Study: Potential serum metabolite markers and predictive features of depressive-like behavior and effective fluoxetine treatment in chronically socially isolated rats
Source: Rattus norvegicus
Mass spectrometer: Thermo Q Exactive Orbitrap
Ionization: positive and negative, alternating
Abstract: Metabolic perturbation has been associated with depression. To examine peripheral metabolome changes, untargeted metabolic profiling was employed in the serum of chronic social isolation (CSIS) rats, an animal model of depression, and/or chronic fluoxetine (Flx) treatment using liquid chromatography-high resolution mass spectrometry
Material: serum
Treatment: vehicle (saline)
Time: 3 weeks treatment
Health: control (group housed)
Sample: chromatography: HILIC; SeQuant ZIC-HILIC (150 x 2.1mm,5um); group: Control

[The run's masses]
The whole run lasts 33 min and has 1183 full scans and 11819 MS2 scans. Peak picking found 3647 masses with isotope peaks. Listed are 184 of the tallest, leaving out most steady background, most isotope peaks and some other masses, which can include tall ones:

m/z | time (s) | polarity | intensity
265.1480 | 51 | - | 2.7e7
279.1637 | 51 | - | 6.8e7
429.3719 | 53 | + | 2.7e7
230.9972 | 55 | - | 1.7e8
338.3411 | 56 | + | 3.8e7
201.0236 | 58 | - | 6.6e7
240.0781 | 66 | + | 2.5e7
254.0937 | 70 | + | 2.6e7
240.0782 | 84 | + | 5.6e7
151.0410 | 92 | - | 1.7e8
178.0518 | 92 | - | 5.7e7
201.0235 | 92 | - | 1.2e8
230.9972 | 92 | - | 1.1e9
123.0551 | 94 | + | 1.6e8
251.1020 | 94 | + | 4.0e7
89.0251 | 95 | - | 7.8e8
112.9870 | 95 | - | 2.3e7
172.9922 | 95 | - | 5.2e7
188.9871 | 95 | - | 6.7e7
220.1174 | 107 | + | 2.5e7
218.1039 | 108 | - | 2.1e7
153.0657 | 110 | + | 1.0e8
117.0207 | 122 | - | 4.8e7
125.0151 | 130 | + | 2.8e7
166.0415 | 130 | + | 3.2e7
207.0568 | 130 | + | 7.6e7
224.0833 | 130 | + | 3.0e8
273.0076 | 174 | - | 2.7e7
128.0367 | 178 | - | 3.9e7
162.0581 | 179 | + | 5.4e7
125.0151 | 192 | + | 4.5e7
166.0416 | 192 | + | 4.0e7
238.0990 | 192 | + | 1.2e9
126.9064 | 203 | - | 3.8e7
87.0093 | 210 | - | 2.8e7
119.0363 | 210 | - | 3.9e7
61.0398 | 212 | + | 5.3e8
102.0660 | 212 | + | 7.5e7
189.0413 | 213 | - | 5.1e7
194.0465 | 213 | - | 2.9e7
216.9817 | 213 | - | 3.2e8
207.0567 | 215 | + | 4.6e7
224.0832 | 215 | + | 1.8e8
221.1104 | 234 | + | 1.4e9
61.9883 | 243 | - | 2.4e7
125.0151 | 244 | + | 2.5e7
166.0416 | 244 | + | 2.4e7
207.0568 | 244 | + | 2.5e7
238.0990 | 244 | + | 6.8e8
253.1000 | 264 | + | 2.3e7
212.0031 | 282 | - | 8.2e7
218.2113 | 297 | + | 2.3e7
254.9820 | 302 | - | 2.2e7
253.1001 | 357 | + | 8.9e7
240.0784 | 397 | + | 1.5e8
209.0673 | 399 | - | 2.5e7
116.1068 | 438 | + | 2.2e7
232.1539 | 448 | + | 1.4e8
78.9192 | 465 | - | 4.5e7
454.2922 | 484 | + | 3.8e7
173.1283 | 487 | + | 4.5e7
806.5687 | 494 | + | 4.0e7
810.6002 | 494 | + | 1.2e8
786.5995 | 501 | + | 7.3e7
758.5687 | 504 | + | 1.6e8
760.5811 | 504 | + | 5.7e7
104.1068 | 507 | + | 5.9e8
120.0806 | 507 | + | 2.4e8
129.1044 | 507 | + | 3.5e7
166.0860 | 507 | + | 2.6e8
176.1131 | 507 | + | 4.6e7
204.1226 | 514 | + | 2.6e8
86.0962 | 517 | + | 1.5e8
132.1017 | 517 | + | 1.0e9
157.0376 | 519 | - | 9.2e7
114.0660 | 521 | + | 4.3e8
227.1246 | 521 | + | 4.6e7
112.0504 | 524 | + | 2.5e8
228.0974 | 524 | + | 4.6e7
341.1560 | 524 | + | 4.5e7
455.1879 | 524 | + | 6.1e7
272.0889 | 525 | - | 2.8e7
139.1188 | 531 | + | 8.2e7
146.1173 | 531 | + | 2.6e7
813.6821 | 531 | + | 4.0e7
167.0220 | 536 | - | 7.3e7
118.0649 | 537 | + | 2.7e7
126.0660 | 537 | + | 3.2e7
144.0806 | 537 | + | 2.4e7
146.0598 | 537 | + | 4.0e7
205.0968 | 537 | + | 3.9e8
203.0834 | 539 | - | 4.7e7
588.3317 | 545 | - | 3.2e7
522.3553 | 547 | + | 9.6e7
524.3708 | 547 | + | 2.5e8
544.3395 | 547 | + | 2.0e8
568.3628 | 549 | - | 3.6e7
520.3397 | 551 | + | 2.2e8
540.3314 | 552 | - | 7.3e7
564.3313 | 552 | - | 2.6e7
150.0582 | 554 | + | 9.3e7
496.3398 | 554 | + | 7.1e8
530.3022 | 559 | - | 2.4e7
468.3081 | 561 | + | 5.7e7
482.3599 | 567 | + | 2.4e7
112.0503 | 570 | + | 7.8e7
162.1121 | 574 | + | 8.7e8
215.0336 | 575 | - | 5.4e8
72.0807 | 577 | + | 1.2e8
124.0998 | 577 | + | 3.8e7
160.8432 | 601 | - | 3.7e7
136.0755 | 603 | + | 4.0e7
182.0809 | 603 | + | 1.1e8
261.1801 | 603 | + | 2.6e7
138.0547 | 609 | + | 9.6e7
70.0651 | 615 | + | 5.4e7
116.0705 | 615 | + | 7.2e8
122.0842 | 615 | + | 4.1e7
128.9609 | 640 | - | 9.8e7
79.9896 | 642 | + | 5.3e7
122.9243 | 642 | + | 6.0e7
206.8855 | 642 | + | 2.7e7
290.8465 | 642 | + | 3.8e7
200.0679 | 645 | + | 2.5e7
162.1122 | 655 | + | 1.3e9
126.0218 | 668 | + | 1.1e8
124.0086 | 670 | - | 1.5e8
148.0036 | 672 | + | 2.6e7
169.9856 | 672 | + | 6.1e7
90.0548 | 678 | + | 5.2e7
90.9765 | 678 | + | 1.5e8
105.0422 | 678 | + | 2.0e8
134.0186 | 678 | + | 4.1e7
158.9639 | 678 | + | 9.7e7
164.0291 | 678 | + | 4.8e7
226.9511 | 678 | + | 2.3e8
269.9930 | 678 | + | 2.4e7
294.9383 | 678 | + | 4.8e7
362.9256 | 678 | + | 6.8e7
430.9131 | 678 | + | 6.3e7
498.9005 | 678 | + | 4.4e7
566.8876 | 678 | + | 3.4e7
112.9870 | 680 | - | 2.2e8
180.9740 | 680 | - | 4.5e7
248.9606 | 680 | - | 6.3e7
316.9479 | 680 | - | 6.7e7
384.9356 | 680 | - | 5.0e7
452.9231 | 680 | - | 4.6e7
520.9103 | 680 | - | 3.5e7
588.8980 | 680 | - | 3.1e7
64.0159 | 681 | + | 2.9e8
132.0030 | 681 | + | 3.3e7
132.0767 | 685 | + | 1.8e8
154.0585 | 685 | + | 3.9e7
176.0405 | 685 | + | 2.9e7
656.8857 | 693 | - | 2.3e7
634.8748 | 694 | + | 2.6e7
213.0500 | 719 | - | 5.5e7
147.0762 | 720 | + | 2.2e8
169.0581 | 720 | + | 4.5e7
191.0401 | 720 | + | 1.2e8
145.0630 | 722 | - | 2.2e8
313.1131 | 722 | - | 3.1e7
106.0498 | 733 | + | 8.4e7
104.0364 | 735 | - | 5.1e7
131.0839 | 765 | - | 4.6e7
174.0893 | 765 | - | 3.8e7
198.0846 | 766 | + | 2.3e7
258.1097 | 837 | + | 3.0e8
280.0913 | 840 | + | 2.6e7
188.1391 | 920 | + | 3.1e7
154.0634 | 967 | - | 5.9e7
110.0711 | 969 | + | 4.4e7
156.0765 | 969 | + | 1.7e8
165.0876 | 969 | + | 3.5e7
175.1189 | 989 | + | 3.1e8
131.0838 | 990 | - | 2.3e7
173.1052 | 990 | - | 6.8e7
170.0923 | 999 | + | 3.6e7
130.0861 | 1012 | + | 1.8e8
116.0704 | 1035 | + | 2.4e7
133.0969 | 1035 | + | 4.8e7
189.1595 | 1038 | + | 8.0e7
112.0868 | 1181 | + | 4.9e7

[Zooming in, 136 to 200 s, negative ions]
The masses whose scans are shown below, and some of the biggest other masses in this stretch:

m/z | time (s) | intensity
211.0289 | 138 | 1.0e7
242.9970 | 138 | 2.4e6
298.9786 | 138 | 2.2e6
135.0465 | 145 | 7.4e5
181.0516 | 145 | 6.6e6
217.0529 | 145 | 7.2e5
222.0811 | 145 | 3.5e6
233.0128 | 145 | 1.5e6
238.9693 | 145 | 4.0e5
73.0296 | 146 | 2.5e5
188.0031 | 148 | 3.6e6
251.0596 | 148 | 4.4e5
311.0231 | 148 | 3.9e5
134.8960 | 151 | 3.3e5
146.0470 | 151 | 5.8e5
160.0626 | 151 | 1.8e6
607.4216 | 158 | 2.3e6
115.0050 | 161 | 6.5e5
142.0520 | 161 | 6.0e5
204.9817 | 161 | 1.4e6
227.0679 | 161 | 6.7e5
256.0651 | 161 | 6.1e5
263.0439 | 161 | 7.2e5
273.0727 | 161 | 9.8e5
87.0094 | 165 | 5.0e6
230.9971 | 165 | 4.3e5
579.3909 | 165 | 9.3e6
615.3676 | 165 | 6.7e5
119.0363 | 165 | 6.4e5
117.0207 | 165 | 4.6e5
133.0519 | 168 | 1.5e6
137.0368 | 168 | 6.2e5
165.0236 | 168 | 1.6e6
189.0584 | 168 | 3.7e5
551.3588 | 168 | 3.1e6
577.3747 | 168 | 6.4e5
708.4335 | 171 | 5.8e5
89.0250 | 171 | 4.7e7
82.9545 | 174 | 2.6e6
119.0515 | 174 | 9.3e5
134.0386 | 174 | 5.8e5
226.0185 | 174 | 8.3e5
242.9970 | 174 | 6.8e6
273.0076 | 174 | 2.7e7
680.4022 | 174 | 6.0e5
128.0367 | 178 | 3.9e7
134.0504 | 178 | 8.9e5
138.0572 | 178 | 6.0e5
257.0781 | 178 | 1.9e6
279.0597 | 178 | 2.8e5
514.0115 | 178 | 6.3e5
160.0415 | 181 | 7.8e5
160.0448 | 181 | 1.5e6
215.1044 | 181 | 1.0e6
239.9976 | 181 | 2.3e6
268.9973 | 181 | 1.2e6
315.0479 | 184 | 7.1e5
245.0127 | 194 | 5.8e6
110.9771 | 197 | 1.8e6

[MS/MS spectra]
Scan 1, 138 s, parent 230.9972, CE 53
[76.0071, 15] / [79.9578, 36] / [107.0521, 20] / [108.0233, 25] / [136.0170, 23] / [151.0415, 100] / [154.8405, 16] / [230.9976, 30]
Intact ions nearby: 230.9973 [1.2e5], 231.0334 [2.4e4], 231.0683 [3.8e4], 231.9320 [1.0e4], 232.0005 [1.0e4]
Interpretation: Best ion formula, uncertain: C8H7O6S-. A better scan would help confirm this. Estimated probability 0.87.
Ranked candidates for C8H8O6S [M-H]-: methyl-4-hydroxybenzoate O-sulfate, COC(=O)c1ccc(OS(=O)(=O)O)cc1 (0.28); Vanillin-4-sulfate, COc1cc(C=O)ccc1OS(=O)(=O)O (0.03); none of these (0.69)
Peak formulas, by exact mass: 136.0170: C7H4O3-•; 151.0415: C8H7O3- loss of SO3; 230.9976: C8H7O6S- (precursor)

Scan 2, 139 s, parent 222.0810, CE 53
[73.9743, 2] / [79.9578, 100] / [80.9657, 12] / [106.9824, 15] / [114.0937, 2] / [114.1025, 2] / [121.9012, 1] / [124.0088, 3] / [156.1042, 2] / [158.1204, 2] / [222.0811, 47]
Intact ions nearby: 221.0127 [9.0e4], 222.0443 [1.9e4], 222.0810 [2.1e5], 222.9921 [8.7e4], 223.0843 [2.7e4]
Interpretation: Likely inorganic or metal-containing ion. Estimated probability 0.80.

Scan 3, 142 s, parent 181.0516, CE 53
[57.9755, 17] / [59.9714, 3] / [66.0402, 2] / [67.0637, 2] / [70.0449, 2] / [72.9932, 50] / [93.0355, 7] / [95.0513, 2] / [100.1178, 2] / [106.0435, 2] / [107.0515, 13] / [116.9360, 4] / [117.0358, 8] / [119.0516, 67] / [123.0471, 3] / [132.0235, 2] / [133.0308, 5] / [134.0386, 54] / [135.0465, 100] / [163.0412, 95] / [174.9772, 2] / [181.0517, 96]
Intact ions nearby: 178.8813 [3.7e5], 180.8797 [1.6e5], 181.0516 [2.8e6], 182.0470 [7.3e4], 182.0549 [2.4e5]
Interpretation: Precursor loses H2O to 163.0412, CH2O2 to 135.0465, C2H2O3 to 107.0515.

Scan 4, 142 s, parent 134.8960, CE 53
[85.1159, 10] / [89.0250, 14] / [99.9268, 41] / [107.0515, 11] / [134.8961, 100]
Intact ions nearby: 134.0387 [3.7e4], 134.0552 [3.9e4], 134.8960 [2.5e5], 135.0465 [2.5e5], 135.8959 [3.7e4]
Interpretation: Likely inorganic or metal-containing ion. A better scan would help confirm this. Estimated probability 0.78. The spectrum may be mixed.

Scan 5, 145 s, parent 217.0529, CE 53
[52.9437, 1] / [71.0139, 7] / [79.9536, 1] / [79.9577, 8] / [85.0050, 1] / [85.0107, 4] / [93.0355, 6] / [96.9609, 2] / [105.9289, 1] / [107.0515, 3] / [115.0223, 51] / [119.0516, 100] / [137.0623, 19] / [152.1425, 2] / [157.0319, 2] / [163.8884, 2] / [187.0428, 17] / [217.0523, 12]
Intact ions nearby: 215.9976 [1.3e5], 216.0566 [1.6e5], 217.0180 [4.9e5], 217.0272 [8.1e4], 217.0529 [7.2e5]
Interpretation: Precursor loses CH2O to 187.0428.

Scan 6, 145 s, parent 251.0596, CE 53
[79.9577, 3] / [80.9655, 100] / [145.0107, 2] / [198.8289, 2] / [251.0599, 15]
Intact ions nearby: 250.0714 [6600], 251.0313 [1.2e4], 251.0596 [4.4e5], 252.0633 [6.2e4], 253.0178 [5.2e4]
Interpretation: Best ion formula, uncertain: C9H15O6S-. A better scan would help confirm this. Estimated probability 0.85.
Peak formulas, by exact mass: 80.9655: HO3S-; 251.0599: C9H15O6S- (precursor)

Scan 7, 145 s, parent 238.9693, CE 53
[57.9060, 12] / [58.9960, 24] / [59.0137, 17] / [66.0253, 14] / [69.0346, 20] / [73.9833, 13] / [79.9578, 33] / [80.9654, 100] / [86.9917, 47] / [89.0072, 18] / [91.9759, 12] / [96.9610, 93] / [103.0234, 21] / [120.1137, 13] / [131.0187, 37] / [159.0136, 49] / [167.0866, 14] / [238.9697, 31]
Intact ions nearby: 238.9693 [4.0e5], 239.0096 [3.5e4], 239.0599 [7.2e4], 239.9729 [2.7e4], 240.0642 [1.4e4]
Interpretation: Likely formula C6H8O6S2 ([M-H]-, ion C6H7O6S2-). A better scan would help confirm this. Estimated probability 0.89.
Peak formulas, by exact mass: 58.9960: C2H3S-; 59.0137: C2H3O2-; 69.0346: C4H5O-; 80.9654: HO3S-; 86.9917: C3H3OS-; 89.0072: C3H5OS-; 96.9610: HO4S-; 103.0234: C4H7OS-; 159.0136: C6H7O3S- loss of SO3; 238.9697: C6H7O6S2- (precursor)

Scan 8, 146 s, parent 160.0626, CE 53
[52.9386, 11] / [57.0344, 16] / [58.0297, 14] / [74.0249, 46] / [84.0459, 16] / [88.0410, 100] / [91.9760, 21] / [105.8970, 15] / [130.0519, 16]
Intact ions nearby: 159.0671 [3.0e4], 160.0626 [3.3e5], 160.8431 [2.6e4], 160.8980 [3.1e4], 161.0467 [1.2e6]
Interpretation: Likely formula C6H11NO4 ([M-H]-, ion C6H10NO4-). Estimated probability 0.71.
Peak formulas, by exact mass: 57.0344: C3H5O-; 58.0297: C2H4NO-; 74.0249: C2H4NO2- loss of C4H6O2; 84.0459: C4H6NO- loss of C2H4O3; 88.0410: C3H6NO2- loss of C3H4O2; 130.0519: C5H8NO3- loss of CH2O

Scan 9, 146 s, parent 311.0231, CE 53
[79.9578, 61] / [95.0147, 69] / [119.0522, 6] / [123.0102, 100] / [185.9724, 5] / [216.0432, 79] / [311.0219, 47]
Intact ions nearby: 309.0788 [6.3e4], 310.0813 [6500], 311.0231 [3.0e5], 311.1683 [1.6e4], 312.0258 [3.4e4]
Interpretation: Best ion formula, uncertain: C13H11O7S-. Estimated probability 0.77.
Peak formulas, by exact mass: 95.0147: C5H3O2-; 216.0432: C12H8O4-•; 311.0219: C13H11O7S- (precursor)

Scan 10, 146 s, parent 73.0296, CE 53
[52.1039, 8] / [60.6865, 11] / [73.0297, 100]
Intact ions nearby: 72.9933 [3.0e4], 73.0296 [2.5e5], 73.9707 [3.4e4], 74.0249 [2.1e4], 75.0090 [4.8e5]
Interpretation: Best ion formula, uncertain: C3H5O2-. A better scan would help confirm this.

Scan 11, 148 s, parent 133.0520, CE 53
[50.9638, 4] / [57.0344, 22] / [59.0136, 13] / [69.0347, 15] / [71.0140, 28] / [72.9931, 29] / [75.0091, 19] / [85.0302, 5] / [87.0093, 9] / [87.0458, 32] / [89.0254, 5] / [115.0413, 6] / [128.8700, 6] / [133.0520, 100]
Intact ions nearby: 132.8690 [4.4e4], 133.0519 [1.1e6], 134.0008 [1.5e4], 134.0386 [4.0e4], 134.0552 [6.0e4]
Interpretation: Precursor loses H2O to 115.0413.

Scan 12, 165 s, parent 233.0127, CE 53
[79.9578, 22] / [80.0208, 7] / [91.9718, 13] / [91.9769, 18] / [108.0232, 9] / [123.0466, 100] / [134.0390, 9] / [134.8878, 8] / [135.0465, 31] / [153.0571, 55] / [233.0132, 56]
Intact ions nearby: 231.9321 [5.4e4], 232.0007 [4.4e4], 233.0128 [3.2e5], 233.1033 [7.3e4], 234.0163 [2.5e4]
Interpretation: Best ion formula, uncertain: C8H9O6S-. A better scan would help confirm this.

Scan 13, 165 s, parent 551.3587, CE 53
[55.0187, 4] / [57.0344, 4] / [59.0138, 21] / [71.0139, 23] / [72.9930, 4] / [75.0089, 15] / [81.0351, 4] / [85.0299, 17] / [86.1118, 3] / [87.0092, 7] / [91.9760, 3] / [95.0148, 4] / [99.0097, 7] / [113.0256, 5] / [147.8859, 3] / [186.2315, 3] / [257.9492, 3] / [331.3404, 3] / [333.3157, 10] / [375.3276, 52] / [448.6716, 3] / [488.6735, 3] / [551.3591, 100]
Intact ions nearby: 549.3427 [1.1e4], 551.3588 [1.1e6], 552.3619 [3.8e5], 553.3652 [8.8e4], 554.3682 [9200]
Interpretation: Tentatively CCCCCCCCCCCCCCCCCCCc1cc(O)cc(OC2OC(C(=O)O)C(O)C(O)C2O)c1 or a related isomer (C31H52O8, [M-H]-). Estimated probability 0.66.
Peak formulas, by exact mass: 55.0187: C3H3O-; 57.0344: C3H5O-; 59.0138: C2H3O2-; 71.0139: C3H3O2-; 72.9930: C2HO3-; 75.0089: C2H3O3-; 81.0351: C5H5O-; 85.0299: C4H5O2-; 87.0092: C3H3O3-; 95.0148: C5H3O2-; 99.0097: C4H3O3-; 113.0256: C5H5O3-; 375.3276: C25H43O2-; 551.3591: C31H51O8- (precursor)

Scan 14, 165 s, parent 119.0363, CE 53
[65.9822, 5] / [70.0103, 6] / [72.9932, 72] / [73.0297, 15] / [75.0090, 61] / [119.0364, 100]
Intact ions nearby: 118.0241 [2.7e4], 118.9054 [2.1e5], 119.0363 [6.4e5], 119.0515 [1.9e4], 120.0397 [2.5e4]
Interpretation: Unassigned.

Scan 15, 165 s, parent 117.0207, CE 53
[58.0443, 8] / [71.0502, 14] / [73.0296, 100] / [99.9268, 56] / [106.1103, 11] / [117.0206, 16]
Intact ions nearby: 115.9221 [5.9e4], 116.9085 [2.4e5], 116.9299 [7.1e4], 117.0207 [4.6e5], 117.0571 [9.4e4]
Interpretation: Not annotated.

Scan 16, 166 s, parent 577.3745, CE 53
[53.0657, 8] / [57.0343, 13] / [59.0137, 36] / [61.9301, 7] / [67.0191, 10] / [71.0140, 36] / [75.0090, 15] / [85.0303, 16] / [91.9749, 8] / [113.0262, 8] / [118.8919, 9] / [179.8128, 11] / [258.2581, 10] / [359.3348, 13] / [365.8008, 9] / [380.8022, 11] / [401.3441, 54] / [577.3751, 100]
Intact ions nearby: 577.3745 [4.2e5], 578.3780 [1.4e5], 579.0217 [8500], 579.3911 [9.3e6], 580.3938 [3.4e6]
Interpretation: Best ion formula, uncertain: C33H53O8-. A better scan would help confirm this. Estimated probability 0.69.
Peak formulas, by exact mass: 57.0343: C3H5O-; 59.0137: C2H3O2-; 67.0191: C4H3O-; 71.0140: C3H3O2-; 75.0090: C2H3O3-; 85.0303: C4H5O2-; 401.3441: C27H45O2-; 577.3751: C33H53O8- (precursor)

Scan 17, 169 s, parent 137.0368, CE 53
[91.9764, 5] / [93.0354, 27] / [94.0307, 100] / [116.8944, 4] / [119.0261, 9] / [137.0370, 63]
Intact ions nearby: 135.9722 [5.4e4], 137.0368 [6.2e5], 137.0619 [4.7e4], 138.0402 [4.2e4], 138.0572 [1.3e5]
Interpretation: Precursor loses HNCO to 94.0307.

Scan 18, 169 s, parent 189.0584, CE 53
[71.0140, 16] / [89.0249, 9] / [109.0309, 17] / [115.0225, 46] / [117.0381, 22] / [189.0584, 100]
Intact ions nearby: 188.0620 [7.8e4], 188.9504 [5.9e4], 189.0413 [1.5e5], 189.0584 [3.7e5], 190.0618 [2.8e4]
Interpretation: No annotation.

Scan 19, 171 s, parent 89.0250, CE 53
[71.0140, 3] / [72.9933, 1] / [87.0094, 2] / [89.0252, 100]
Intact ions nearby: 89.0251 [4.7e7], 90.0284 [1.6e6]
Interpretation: Likely formula C3H6O3 ([M-H]-, ion C3H5O3-). Estimated probability 0.84.
Ranked candidates for C3H6O3 [M-H]-: Lactic acid, CC(O)C(=O)O (0.12); 1,1-dihydroxypropan-2-one, CC(=O)C(O)O (0.08); Dihydroxyacetone, O=C(CO)CO (0.06); prop-2-ene-1,1,2-triol, C=C(O)C(O)O (0.05); 3,3-dihydroxypropanal, O=CCC(O)O (0.04); none of these (0.65)
Peak formulas, by exact mass: 71.0140: C3H3O2- loss of H2O; 72.9933: C2HO3- loss of CH4; 89.0252: C3H5O3- (precursor)

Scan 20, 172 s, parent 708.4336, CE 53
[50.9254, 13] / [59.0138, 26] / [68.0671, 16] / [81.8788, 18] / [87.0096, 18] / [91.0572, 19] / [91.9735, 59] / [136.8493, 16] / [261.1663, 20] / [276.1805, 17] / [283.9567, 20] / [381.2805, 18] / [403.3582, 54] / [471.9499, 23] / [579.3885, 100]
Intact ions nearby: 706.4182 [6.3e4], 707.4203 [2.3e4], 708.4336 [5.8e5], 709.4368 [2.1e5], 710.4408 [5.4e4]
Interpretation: Unknown.

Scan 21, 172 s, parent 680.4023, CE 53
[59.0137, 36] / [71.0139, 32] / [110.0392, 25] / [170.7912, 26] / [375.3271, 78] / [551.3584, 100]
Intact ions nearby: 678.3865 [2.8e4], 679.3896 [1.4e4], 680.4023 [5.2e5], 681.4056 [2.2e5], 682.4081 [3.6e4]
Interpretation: Unknown.

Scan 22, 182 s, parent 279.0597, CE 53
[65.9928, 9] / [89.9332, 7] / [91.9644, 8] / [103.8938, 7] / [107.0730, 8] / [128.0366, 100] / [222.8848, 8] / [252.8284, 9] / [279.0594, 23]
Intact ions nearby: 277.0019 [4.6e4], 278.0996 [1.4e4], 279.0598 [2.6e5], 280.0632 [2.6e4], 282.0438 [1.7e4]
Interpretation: Formula candidates: C5H16N2O9P- 0.10.

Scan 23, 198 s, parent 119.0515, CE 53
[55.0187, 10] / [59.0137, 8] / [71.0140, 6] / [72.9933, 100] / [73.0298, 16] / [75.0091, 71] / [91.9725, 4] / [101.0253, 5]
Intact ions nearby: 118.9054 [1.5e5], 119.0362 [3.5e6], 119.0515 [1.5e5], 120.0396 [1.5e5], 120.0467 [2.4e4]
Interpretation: No annotation. The spectrum may be mixed.

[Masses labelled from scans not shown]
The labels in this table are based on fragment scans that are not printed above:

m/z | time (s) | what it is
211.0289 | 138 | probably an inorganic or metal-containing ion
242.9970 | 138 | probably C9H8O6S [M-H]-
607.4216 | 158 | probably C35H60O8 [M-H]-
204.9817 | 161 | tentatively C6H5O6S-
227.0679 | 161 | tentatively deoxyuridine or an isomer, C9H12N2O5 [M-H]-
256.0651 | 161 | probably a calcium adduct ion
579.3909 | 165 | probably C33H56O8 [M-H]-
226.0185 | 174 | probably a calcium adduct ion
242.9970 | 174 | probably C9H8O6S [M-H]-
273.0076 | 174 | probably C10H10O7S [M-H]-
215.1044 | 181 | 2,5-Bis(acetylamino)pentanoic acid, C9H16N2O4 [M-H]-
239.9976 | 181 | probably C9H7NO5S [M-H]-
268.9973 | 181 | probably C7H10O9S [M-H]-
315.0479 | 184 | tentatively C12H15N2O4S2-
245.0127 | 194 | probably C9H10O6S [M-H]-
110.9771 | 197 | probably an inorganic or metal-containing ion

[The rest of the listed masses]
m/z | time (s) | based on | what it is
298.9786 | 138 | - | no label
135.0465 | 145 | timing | probably an in-source fragment of the molecule that gives 233.0128 (tentatively C8H9O6S-)
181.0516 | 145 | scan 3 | no label
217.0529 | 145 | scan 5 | no label
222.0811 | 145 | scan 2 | probably an inorganic or metal-containing ion
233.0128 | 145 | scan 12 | tentatively C8H9O6S-
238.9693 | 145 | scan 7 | probably C6H8O6S2 [M-H]-
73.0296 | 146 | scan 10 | tentatively C3H5O2-
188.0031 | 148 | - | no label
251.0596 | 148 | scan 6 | tentatively C9H15O6S-
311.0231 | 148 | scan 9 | tentatively C13H11O7S-
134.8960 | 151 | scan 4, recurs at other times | probably an inorganic or metal-containing ion (perhaps background, or a peak's tail)
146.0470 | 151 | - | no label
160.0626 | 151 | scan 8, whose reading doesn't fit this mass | no label
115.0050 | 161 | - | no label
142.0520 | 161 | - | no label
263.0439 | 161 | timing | probably [M+Cl]- of the molecule that gives 227.0679 (tentatively deoxyuridine or an isomer)
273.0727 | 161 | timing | probably [M+HCOO]- of the molecule that gives 227.0679 (tentatively deoxyuridine or an isomer)
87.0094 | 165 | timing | probably an in-source fragment of the molecule that gives 551.3588 (C31H52O8)
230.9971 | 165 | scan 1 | tentatively C8H7O6S-
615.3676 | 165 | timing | probably [M+Cl]- of the molecule that gives 579.3909 (C33H56O8)
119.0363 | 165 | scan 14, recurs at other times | no label (perhaps background, or a peak's tail)
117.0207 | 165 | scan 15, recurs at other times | no label (perhaps background, or a peak's tail)
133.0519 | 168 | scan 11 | no label
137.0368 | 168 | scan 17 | no label
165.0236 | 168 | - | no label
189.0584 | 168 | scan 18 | no label
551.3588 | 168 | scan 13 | tentatively CCCCCCCCCCCCCCCCCCCc1cc(O)cc(OC2OC(C(=O)O)C(O)C(O)C2O)c1 or an isomer, C31H52O8 [M-H]-
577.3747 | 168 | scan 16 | tentatively C33H53O8-
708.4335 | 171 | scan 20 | no label
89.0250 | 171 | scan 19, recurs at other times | probably C3H6O3 [M-H]- (perhaps background, or a peak's tail)
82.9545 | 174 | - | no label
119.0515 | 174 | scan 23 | no label
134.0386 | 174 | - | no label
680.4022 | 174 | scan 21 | no label
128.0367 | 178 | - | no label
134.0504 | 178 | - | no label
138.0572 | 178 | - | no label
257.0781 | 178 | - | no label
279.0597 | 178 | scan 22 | no label
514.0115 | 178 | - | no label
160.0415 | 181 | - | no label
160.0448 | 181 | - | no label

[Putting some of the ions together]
- At 161 s, 3 masses probably come from one molecule, tentatively deoxyuridine or an isomer (C9H12N2O5): 227.0679 [M-H]-, 273.0727 [M+HCOO]- and 263.0439 [M+Cl]-.
- At 165 s, 2 masses probably come from one molecule, C33H56O8: 579.3909 [M-H]- and 615.3676 [M+Cl]-.
- At 168 s, 2 masses probably come from one molecule, tentatively CCCCCCCCCCCCCCCCCCCc1cc(O)cc(OC2OC(C(=O)O)C(O)C(O)C2O)c1 or an isomer (C31H52O8): 551.3588 [M-H]- and 87.0094 fragment.